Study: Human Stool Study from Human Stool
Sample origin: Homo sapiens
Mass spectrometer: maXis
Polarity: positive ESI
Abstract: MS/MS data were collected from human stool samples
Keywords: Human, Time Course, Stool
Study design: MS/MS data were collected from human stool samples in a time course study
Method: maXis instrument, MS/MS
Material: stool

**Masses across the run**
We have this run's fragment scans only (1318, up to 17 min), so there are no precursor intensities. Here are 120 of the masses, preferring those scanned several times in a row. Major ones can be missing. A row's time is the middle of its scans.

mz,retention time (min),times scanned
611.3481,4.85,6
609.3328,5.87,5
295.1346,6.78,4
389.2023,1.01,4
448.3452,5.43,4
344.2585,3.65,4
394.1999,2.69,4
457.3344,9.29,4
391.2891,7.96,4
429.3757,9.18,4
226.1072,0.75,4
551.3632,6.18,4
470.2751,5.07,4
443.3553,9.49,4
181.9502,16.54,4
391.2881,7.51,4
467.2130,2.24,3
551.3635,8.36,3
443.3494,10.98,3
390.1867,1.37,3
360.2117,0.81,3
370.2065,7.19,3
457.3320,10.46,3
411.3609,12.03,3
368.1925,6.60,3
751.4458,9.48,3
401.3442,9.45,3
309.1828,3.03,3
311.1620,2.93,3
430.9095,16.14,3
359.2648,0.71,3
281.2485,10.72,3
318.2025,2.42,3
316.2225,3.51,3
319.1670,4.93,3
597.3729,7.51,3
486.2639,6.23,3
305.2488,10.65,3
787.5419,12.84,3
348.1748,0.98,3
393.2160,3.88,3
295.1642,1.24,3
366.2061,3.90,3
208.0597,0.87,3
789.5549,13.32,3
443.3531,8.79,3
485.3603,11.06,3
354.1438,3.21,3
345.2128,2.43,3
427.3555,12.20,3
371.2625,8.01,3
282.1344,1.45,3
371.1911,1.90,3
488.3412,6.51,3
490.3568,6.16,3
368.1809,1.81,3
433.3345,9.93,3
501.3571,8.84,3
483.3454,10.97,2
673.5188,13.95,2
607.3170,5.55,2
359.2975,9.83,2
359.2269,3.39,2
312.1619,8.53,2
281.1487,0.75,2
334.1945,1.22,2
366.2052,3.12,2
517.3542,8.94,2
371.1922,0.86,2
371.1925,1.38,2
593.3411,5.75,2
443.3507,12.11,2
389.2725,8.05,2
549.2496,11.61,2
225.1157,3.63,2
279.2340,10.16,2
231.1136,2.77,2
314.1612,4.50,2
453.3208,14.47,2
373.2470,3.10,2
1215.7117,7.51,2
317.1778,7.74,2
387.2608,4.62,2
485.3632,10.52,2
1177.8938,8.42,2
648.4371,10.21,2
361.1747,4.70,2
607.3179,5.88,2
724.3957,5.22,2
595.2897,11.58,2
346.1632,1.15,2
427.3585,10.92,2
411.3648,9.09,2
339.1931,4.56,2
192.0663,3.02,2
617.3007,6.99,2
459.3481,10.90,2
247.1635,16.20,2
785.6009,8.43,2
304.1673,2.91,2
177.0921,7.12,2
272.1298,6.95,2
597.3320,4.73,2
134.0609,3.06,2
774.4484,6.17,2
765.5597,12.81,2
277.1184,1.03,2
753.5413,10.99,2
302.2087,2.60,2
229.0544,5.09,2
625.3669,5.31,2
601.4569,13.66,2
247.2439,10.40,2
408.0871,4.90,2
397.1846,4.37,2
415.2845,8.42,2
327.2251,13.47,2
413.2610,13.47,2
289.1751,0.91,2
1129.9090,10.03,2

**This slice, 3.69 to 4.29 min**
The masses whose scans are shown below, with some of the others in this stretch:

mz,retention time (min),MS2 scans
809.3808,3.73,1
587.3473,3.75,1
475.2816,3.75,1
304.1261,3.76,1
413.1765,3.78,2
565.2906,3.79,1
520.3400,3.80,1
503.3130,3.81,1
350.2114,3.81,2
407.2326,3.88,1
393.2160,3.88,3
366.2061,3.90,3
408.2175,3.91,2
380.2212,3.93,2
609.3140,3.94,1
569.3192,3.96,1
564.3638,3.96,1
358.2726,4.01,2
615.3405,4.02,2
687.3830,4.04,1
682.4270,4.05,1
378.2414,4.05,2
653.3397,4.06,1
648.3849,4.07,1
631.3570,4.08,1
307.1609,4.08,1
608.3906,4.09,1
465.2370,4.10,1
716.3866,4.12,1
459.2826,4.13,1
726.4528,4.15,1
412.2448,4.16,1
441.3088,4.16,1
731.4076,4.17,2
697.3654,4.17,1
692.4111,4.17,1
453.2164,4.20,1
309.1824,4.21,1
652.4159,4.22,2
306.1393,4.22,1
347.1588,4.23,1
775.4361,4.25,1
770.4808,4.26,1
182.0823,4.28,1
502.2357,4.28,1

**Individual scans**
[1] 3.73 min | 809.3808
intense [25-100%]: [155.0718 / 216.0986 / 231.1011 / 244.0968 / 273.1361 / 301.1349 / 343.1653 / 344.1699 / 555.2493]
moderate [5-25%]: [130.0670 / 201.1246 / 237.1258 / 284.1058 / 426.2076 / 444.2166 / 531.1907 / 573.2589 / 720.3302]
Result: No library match. No formula scored well. By mass alone: 155.0718 C8H11O3+.

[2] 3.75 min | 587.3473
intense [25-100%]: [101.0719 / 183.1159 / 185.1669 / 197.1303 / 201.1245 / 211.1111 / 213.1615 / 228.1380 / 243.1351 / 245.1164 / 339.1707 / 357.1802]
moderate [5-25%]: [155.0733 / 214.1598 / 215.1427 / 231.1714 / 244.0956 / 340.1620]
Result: Ion C26H47N6O9+, likely [M+H]+ of C26H46N6O9; structure open. A better scan would help confirm this. Confidence 0.85.
Annotated peaks: 339.1707: C17H25NO6+• | 245.1164: C11H13N6O+ | 231.1714: C11H23N2O3+ | 214.1598: C15H20N+ | 213.1615: C11H21N2O2+ | 211.1111: C13H13N3+• | 201.1245: C9H17N2O3+ | 197.1303: C10H17N2O2+ | 155.0733: C11H9N+• | 101.0719: C4H9N2O+

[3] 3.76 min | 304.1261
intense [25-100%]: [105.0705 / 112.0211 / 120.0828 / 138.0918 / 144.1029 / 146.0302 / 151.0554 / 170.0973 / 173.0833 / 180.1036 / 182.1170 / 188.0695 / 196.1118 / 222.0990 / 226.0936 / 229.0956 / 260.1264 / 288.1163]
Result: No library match. No formula scored well. By mass alone: 144.1029 C7H14NO2+, 105.0705 C8H9+.

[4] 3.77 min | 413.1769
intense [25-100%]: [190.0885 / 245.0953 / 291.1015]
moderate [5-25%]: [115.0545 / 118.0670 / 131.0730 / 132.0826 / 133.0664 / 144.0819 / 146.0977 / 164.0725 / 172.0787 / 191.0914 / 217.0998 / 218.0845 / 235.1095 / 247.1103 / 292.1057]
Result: Ion C22H25N2O6+, likely [M+H]+ of C22H24N2O6; structure open.

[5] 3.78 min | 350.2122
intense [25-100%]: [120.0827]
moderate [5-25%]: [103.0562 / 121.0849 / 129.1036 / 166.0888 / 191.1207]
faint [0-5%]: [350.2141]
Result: Ion formula probably C18H28N3O4+. A better scan would help confirm this. Much of the strong signal is not assigned to this ion.

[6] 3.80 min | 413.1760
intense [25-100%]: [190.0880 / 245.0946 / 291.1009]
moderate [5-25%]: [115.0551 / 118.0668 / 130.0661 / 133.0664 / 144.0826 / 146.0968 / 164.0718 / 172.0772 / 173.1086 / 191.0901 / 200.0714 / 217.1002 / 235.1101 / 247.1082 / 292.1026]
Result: Ion C22H25N2O6+, likely [M+H]+ of C22H24N2O6; structure open.

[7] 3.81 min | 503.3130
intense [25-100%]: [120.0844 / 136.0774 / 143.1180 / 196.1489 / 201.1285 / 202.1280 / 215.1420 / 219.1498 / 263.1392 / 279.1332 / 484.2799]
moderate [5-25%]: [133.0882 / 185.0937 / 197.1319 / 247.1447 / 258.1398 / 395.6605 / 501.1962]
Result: Ion formula probably C22H47O12+. A better scan would help confirm this. Much of the strong signal is not assigned to this ion.

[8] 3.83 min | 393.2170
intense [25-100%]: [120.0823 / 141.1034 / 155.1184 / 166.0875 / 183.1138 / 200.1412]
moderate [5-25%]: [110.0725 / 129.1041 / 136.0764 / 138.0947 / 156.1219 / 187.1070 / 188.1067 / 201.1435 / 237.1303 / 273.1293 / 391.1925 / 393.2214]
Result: Ion formula probably C19H29N4O5+. A better scan would help confirm this. Confidence 0.88.
Ranked candidates for C19H28N4O5 [M+H]+: Gln-Val-Phe, CC(C)C(NC(=O)C(N)CCC(N)=O)C(=O)NC(Cc1ccccc1)C(=O)O 8% | Asn-Ile-Phe, CCC(C)C(NC(=O)C(N)CC(N)=O)C(=O)NC(Cc1ccccc1)C(=O)O 4% | Leu-Asn-Phe, CC(C)CC(N)C(=O)NC(CC(N)=O)C(=O)NC(Cc1ccccc1)C(=O)O 3% | not listed 85%
Annotated peaks: 183.1138: C9H15N2O2+ | 166.0875: C9H12NO2+ | 155.1184: C8H15N2O+ | 141.1034: C7H13N2O+ | 136.0764: C8H10NO+ | 120.0823: C8H10N+ | 110.0725: C5H8N3+

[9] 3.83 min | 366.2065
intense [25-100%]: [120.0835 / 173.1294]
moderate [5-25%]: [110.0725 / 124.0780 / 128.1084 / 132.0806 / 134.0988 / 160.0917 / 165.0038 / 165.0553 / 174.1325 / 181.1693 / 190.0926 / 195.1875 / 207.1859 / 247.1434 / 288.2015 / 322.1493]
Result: Ion formula probably C18H28N3O5+. A better scan would help confirm this. Confidence 0.80.
Ranked candidates for C18H27N3O5 [M+H]+: Ser-Phe-Ile, CCC(C)C(NC(=O)C(Cc1ccccc1)NC(=O)C(N)CO)C(=O)O 16% | Phe-Ser-Ile, CCC(C)C(NC(=O)C(CO)NC(=O)C(N)Cc1ccccc1)C(=O)O 9% | Ser-Phe-Leu, CC(C)CC(NC(=O)C(Cc1ccccc1)NC(=O)C(N)CO)C(=O)O 9% | CCC(C)C(NC(=O)C(Cc1ccccc1)NC(=O)C(O)CN)C(=O)O 4% | not listed 62%
Annotated peaks: 207.1859: C13H23N2+ | 195.1875: C12H23N2+ | 173.1294: C8H17N2O2+ | 165.0553: C9H9O3+ | 132.0806: C9H10N+ | 128.1084: C7H14NO+ | 110.0725: C5H8N3+

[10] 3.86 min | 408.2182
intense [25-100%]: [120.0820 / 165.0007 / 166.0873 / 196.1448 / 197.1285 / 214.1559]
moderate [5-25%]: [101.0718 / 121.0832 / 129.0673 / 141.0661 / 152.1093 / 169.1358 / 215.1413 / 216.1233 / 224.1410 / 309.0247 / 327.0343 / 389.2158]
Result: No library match. No formula scored well. By mass alone: 141.0661 C6H9N2O2+, 120.0820 C8H10N+, 101.0718 C4H9N2O+. Possible markers: 120.0820 (phenylalanine immonium).

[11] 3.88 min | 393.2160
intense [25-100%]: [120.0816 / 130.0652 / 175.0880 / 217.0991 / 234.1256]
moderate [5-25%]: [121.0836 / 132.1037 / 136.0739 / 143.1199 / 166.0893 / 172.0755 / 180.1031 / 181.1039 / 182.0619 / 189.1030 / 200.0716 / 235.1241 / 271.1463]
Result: Ion C19H29N4O5+, likely [M+H]+ of C19H28N4O5; structure open. Confidence 0.94. Class: Polypeptides.
Annotated peaks: 271.1463: C16H19N2O2+ | 235.1241: C16H15N2+ | 234.1256: C12H16N3O2+ | 217.0991: C12H13N2O2+ | 200.0716: C12H10NO2+ | 189.1030: C11H13N2O+ | 182.0619: C12H8NO+ | 180.1031: C10H14NO2+ | 175.0880: C10H11N2O+ | 172.0755: C11H10NO+ | 130.0652: C9H8N+ | 120.0816: C8H10N+

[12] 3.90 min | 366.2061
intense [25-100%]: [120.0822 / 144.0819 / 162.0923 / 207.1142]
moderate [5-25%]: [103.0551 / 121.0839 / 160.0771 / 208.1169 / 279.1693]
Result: Ion C18H28N3O5+, likely [M+H]+ of C18H27N3O5; structure open. Confidence 0.97. Class: Polypeptides.
Ranked candidates for C18H27N3O5 [M+H]+: Ser-Phe-Leu, CC(C)CC(NC(=O)C(Cc1ccccc1)NC(=O)C(N)CO)C(=O)O 23% | Ser-Phe-Ile, CCC(C)C(NC(=O)C(Cc1ccccc1)NC(=O)C(N)CO)C(=O)O 15% | not listed 62%
Annotated peaks: 207.1142: C11H15N2O2+ | 162.0923: C10H12NO+ | 160.0771: C10H10NO+ | 144.0819: C10H10N+ | 120.0822: C8H10N+ | 103.0551: C8H7+

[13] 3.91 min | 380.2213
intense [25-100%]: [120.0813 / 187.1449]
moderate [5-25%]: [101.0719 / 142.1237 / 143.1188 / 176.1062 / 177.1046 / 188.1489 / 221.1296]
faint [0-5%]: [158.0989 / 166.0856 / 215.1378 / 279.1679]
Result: Tentatively Thr-Leu-Phe, CC(C)CC(NC(=O)C(N)C(C)O)C(=O)NC(Cc1ccccc1)C(=O)O or a related isomer (C19H29N3O5, [M+H]+). Confidence 0.52. Class: Polypeptides.
Ranked candidates for C19H29N3O5 [M+H]+: Thr-Leu-Phe, CC(C)CC(NC(=O)C(N)C(C)O)C(=O)NC(Cc1ccccc1)C(=O)O 16% | Thr-Ile-Phe, CCC(C)C(NC(=O)C(N)C(C)O)C(=O)NC(Cc1ccccc1)C(=O)O 8% | not listed 76%
Annotated peaks: 221.1296: C12H17N2O2+ | 187.1449: C9H19N2O2+ | 143.1188: C7H15N2O+ | 142.1237: C8H16NO+ | 120.0813: C8H10N+ | 101.0719: C4H9N2O+

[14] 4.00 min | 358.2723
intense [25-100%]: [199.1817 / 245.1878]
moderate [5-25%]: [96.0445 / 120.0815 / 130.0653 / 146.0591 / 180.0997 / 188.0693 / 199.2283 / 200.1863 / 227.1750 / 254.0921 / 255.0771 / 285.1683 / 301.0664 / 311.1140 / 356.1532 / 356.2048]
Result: Ion C18H36N3O4+, likely [M+H]+ of C18H35N3O4; structure open. Confidence 0.79.
Ranked candidates for C18H35N3O4 [M+H]+: Leu-leu-leu, CC(C)CC(N)C(=O)NC(CC(C)C)C(=O)NC(CC(C)C)C(=O)O 22% | Ile-Ile-Ile, CCC(C)C(N)C(=O)NC(C(=O)NC(C(=O)O)C(C)CC)C(C)CC 11% | Leu-Ile-Ile, CCC(C)C(NC(=O)C(NC(=O)C(N)CC(C)C)C(C)CC)C(=O)O 7% | Leu-Leu-Ile, CCC(C)C(NC(=O)C(CC(C)C)NC(=O)C(N)CC(C)C)C(=O)O 4% | Ile-Ile-Leu, CCC(C)C(N)C(=O)NC(C(=O)NC(CC(C)C)C(=O)O)C(C)CC 3% | not listed 53%
Annotated peaks: 245.1878: C12H25N2O3+ | 227.1750: C12H23N2O2+ | 199.1817: C11H23N2O+ | 180.0997: C5H14N3O4+ | 130.0653: C9H8N+ | 120.0815: C8H10N+ | 96.0445: C5H6NO+

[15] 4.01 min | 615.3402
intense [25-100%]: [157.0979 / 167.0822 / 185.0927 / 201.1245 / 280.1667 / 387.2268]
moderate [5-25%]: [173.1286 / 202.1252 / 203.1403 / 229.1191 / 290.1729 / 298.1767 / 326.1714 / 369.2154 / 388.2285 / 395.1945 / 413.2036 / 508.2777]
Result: Ion C27H47N6O10+, likely [M+H]+ of C27H46N6O10; structure open. Confidence 0.98. Class: Polypeptides.
Annotated peaks: 508.2777: C24H38N5O7+ | 413.2036: C18H29N4O7+ | 326.1714: C15H24N3O5+ | 298.1767: C14H24N3O4+ | 290.1729: C12H24N3O5+ | 280.1667: C14H22N3O3+ | 203.1403: C9H19N2O3+ | 201.1245: C9H17N2O3+ | 185.0927: C8H13N2O3+ | 173.1286: C8H17N2O2+ | 167.0822: C8H11N2O2+ | 157.0979: C7H13N2O2+

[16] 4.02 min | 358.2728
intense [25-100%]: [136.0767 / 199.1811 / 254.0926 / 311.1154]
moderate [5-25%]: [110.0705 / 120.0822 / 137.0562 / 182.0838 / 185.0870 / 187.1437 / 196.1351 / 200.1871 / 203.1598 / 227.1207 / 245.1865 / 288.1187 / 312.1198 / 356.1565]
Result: Ion formula C18H36N3O4+; adduct and structure open. A better scan would help confirm this.

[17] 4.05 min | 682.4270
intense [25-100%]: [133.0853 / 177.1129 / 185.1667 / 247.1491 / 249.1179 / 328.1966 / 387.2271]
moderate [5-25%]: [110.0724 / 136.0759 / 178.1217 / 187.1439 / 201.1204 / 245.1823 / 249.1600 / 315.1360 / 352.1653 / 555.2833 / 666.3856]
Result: Ion formula probably C29H64NO16+. This spectrum alone may not be enough to confirm it.

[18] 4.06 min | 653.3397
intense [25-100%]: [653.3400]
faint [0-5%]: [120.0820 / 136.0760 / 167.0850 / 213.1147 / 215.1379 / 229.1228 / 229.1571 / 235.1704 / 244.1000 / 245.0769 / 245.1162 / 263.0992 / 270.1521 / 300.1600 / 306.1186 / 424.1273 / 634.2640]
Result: Formula only (level 4): C36H41FN8O3, [M+H]+.
Annotated peaks: 653.3400: C36H42FN8O3+ precursor | 424.1273: C23H16N6O3+• | 270.1521: C14H21FNO3+ | 263.0992: C17H12FN2+ | 245.0769: C18H10F+ | 244.1000: C12H11FN5+ | 167.0850: C8H10FN3+• | 136.0760: C8H10NO+

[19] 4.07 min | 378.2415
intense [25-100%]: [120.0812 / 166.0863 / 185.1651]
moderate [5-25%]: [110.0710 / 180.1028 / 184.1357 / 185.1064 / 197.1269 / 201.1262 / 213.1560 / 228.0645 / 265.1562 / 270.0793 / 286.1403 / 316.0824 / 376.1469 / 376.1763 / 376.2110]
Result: Ion C20H32N3O4+, likely [M+H]+ of C20H31N3O4; structure open. Confidence 0.81.
Ranked candidates for C20H31N3O4 [M+H]+: Val-Leu-Phe, CC(C)CC(NC(=O)C(N)C(C)C)C(=O)NC(Cc1ccccc1)C(=O)O 19% | Ile-Val-Phe, CCC(C)C(N)C(=O)NC(C(=O)NC(Cc1ccccc1)C(=O)O)C(C)C 17% | Val-Ile-Phe, CCC(C)C(NC(=O)C(N)C(C)C)C(=O)NC(Cc1ccccc1)C(=O)O 10% | Leu-Val-Phe, CC(C)CC(N)C(=O)NC(C(=O)NC(Cc1ccccc1)C(=O)O)C(C)C 4% | not listed 50%
Annotated peaks: 265.1562: C14H21N2O3+ | 201.1262: C12H15N3+• | 185.1651: C10H21N2O+ | 180.1028: C10H14NO2+ | 166.0863: C9H12NO2+ | 120.0812: C8H10N+ | 110.0710: C5H8N3+

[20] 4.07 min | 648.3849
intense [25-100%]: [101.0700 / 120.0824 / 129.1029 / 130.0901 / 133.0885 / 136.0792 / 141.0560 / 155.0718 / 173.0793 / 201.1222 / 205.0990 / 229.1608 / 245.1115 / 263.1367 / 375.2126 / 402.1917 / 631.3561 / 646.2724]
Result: Ion formula probably C28H58NO15+. A better scan would help confirm this.

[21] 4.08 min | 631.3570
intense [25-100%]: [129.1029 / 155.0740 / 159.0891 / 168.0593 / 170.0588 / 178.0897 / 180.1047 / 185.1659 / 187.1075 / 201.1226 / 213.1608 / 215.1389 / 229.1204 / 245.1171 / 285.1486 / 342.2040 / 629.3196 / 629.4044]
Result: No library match. No formula scored well.

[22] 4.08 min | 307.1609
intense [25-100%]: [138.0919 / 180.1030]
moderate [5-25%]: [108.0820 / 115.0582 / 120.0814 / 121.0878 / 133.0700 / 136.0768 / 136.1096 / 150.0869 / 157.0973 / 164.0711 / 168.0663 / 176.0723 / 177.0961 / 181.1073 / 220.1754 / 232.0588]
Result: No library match. No formula scored well. By mass alone: 136.0768 C8H10NO+, 120.0814 C8H10N+, 108.0820 C7H10N+. Possible markers: 120.0814 (phenylalanine immonium).

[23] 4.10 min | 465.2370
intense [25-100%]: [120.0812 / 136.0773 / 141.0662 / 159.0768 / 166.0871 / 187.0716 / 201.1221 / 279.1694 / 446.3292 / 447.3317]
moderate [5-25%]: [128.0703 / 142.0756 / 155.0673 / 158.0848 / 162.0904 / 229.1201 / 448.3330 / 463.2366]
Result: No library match. No formula scored well. By mass alone: 159.0768 C6H11N2O3+, 141.0662 C6H9N2O2+, 136.0773 C8H10NO+, 120.0812 C8H10N+. Possible markers: 136.0773 (tyrosine immonium), 120.0812 (phenylalanine immonium).

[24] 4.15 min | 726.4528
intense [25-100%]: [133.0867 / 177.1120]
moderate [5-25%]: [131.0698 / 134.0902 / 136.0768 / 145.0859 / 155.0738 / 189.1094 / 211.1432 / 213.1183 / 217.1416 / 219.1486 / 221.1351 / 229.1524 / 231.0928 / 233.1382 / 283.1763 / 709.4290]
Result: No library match. No formula scored well. By mass alone: 136.0768 C8H10NO+.

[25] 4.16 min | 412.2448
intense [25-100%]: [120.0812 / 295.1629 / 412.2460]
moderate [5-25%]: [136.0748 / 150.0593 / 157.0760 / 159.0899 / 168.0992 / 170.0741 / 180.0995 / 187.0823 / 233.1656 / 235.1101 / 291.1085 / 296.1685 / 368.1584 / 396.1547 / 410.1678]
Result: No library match. No formula scored well. By mass alone: 157.0760 C10H9N2+, 120.0812 C8H10N+. Possible markers: 120.0812 (phenylalanine immonium).

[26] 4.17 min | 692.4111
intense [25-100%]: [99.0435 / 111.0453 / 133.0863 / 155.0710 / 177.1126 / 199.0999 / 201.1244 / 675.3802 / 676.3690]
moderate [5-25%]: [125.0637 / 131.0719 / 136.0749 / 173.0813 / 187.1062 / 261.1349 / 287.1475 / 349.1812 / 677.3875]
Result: Ion formula probably C30H62NO16+. This ion alone may not settle the call. Confidence 0.81.
Annotated peaks: 675.3802: C30H59O16+ loss of NH3 | 349.1812: C23H25O3+ | 261.1349: C12H21O6+ | 199.0999: C13H13NO+• | 177.1126: C8H17O4+ | 173.0813: C8H13O4+ | 155.0710: C8H11O3+ | 133.0863: C6H13O3+ | 131.0719: C6H11O3+ | 111.0453: C6H7O2+ | 99.0435: C5H7O2+

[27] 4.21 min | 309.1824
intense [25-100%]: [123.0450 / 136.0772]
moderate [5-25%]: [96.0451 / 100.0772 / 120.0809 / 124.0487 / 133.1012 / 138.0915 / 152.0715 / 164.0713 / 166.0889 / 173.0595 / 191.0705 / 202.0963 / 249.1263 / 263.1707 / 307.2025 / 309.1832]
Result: Ion C16H25N2O4+, likely [M+H]+ of C16H24N2O4; structure open. Confidence 0.76.
Annotated peaks: 309.1832: C16H25N2O4+ precursor | 191.0705: C11H11O3+ | 164.0713: C9H10NO2+ | 152.0715: C8H10NO2+ | 138.0915: C8H12NO+ | 136.0772: C8H10NO+ | 133.1012: C10H13+ | 123.0450: C7H7O2+ | 120.0809: C8H10N+ | 96.0451: C5H6NO+

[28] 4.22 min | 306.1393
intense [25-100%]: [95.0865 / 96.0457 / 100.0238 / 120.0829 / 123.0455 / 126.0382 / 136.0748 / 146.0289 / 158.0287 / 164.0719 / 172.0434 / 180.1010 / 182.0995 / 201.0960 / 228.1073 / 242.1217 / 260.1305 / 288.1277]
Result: Ion C13H24NO5S+, likely [M+H]+ of C13H23NO5S; structure open. Confidence 0.80.
Annotated peaks: 288.1277: C13H22NO4S+ loss of H2O | 242.1217: C12H20NO2S+ loss of CH2O2 + H2O | 228.1073: C11H18NO2S+ loss of C2H6O3 | 201.0960: C10H17O2S+ | 182.0995: C10H16NS+ | 172.0434: C7H10NO2S+ | 164.0719: C9H10NO2+ | 158.0287: C6H8NO2S+ | 126.0382: C6H8NS+ | 123.0455: C7H7O2+ | 96.0457: C5H6NO+ | 95.0865: C7H11+

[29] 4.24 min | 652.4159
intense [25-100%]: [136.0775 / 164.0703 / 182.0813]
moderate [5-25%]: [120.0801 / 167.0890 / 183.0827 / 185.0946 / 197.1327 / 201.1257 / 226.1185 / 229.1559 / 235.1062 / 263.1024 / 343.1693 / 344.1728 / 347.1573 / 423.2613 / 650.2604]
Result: Ion formula probably C28H62NO15+. A better scan would help confirm this. Confidence 0.89.
Annotated peaks: 347.1573: C12H27O11+ | 344.1728: C16H26NO7+ | 343.1693: C24H23O2+ | 197.1327: C15H17+ | 182.0813: C9H12NO3+ | 164.0703: C9H10NO2+

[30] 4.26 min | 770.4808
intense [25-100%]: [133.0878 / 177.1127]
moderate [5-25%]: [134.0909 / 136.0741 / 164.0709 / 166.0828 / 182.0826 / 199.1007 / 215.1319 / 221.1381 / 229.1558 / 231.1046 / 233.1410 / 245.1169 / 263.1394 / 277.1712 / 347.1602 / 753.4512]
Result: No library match. No formula scored well. Precursor loses NH3 to 753.4512.

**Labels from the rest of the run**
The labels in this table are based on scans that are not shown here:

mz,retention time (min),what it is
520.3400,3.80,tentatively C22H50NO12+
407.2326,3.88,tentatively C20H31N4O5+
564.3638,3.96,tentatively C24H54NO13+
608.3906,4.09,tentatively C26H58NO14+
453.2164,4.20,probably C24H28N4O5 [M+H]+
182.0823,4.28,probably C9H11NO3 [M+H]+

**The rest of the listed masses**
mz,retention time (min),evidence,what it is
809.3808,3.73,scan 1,unknown
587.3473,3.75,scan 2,probably C26H46N6O9 [M+H]+
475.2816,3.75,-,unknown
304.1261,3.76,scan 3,unknown
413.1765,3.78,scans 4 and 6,probably C22H24N2O6 [M+H]+
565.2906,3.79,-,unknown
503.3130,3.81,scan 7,tentatively C22H47O12+ (the spectrum may be mixed)
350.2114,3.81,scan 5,tentatively C18H28N3O4+ (the spectrum may be mixed)
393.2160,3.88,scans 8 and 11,probably C19H28N4O5 [M+H]+
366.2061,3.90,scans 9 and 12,probably C18H27N3O5 [M+H]+
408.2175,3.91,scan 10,unknown
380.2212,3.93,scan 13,"tentatively Thr-Leu-Phe or an isomer, C19H29N3O5 [M+H]+"
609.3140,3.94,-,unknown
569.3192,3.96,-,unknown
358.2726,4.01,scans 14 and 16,probably C18H35N3O4 [M+H]+
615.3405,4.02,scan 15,probably C27H46N6O10 [M+H]+
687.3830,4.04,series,"likely a PEG-type polymer or detergent, one of a series 44.026 Da apart in neutral mass"
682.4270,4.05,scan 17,tentatively C29H64NO16+
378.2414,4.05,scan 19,probably C20H31N3O4 [M+H]+
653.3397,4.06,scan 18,probably C36H41FN8O3 [M+H]+
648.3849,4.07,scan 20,tentatively C28H58NO15+
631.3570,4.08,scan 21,unknown
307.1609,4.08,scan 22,unknown
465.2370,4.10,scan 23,unknown
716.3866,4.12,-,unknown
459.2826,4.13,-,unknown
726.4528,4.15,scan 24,unknown
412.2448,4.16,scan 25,unknown
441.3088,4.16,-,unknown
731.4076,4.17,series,"likely a PEG-type polymer or detergent, one of a series 44.026 Da apart in neutral mass"
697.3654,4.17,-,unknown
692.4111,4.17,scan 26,tentatively C30H62NO16+
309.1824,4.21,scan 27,probably C16H24N2O4 [M+H]+
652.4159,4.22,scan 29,tentatively C28H62NO15+
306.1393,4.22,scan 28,probably C13H23NO5S [M+H]+
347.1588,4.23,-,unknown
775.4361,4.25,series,"likely a PEG-type polymer or detergent, one of a series 44.026 Da apart in neutral mass"
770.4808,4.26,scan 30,unknown
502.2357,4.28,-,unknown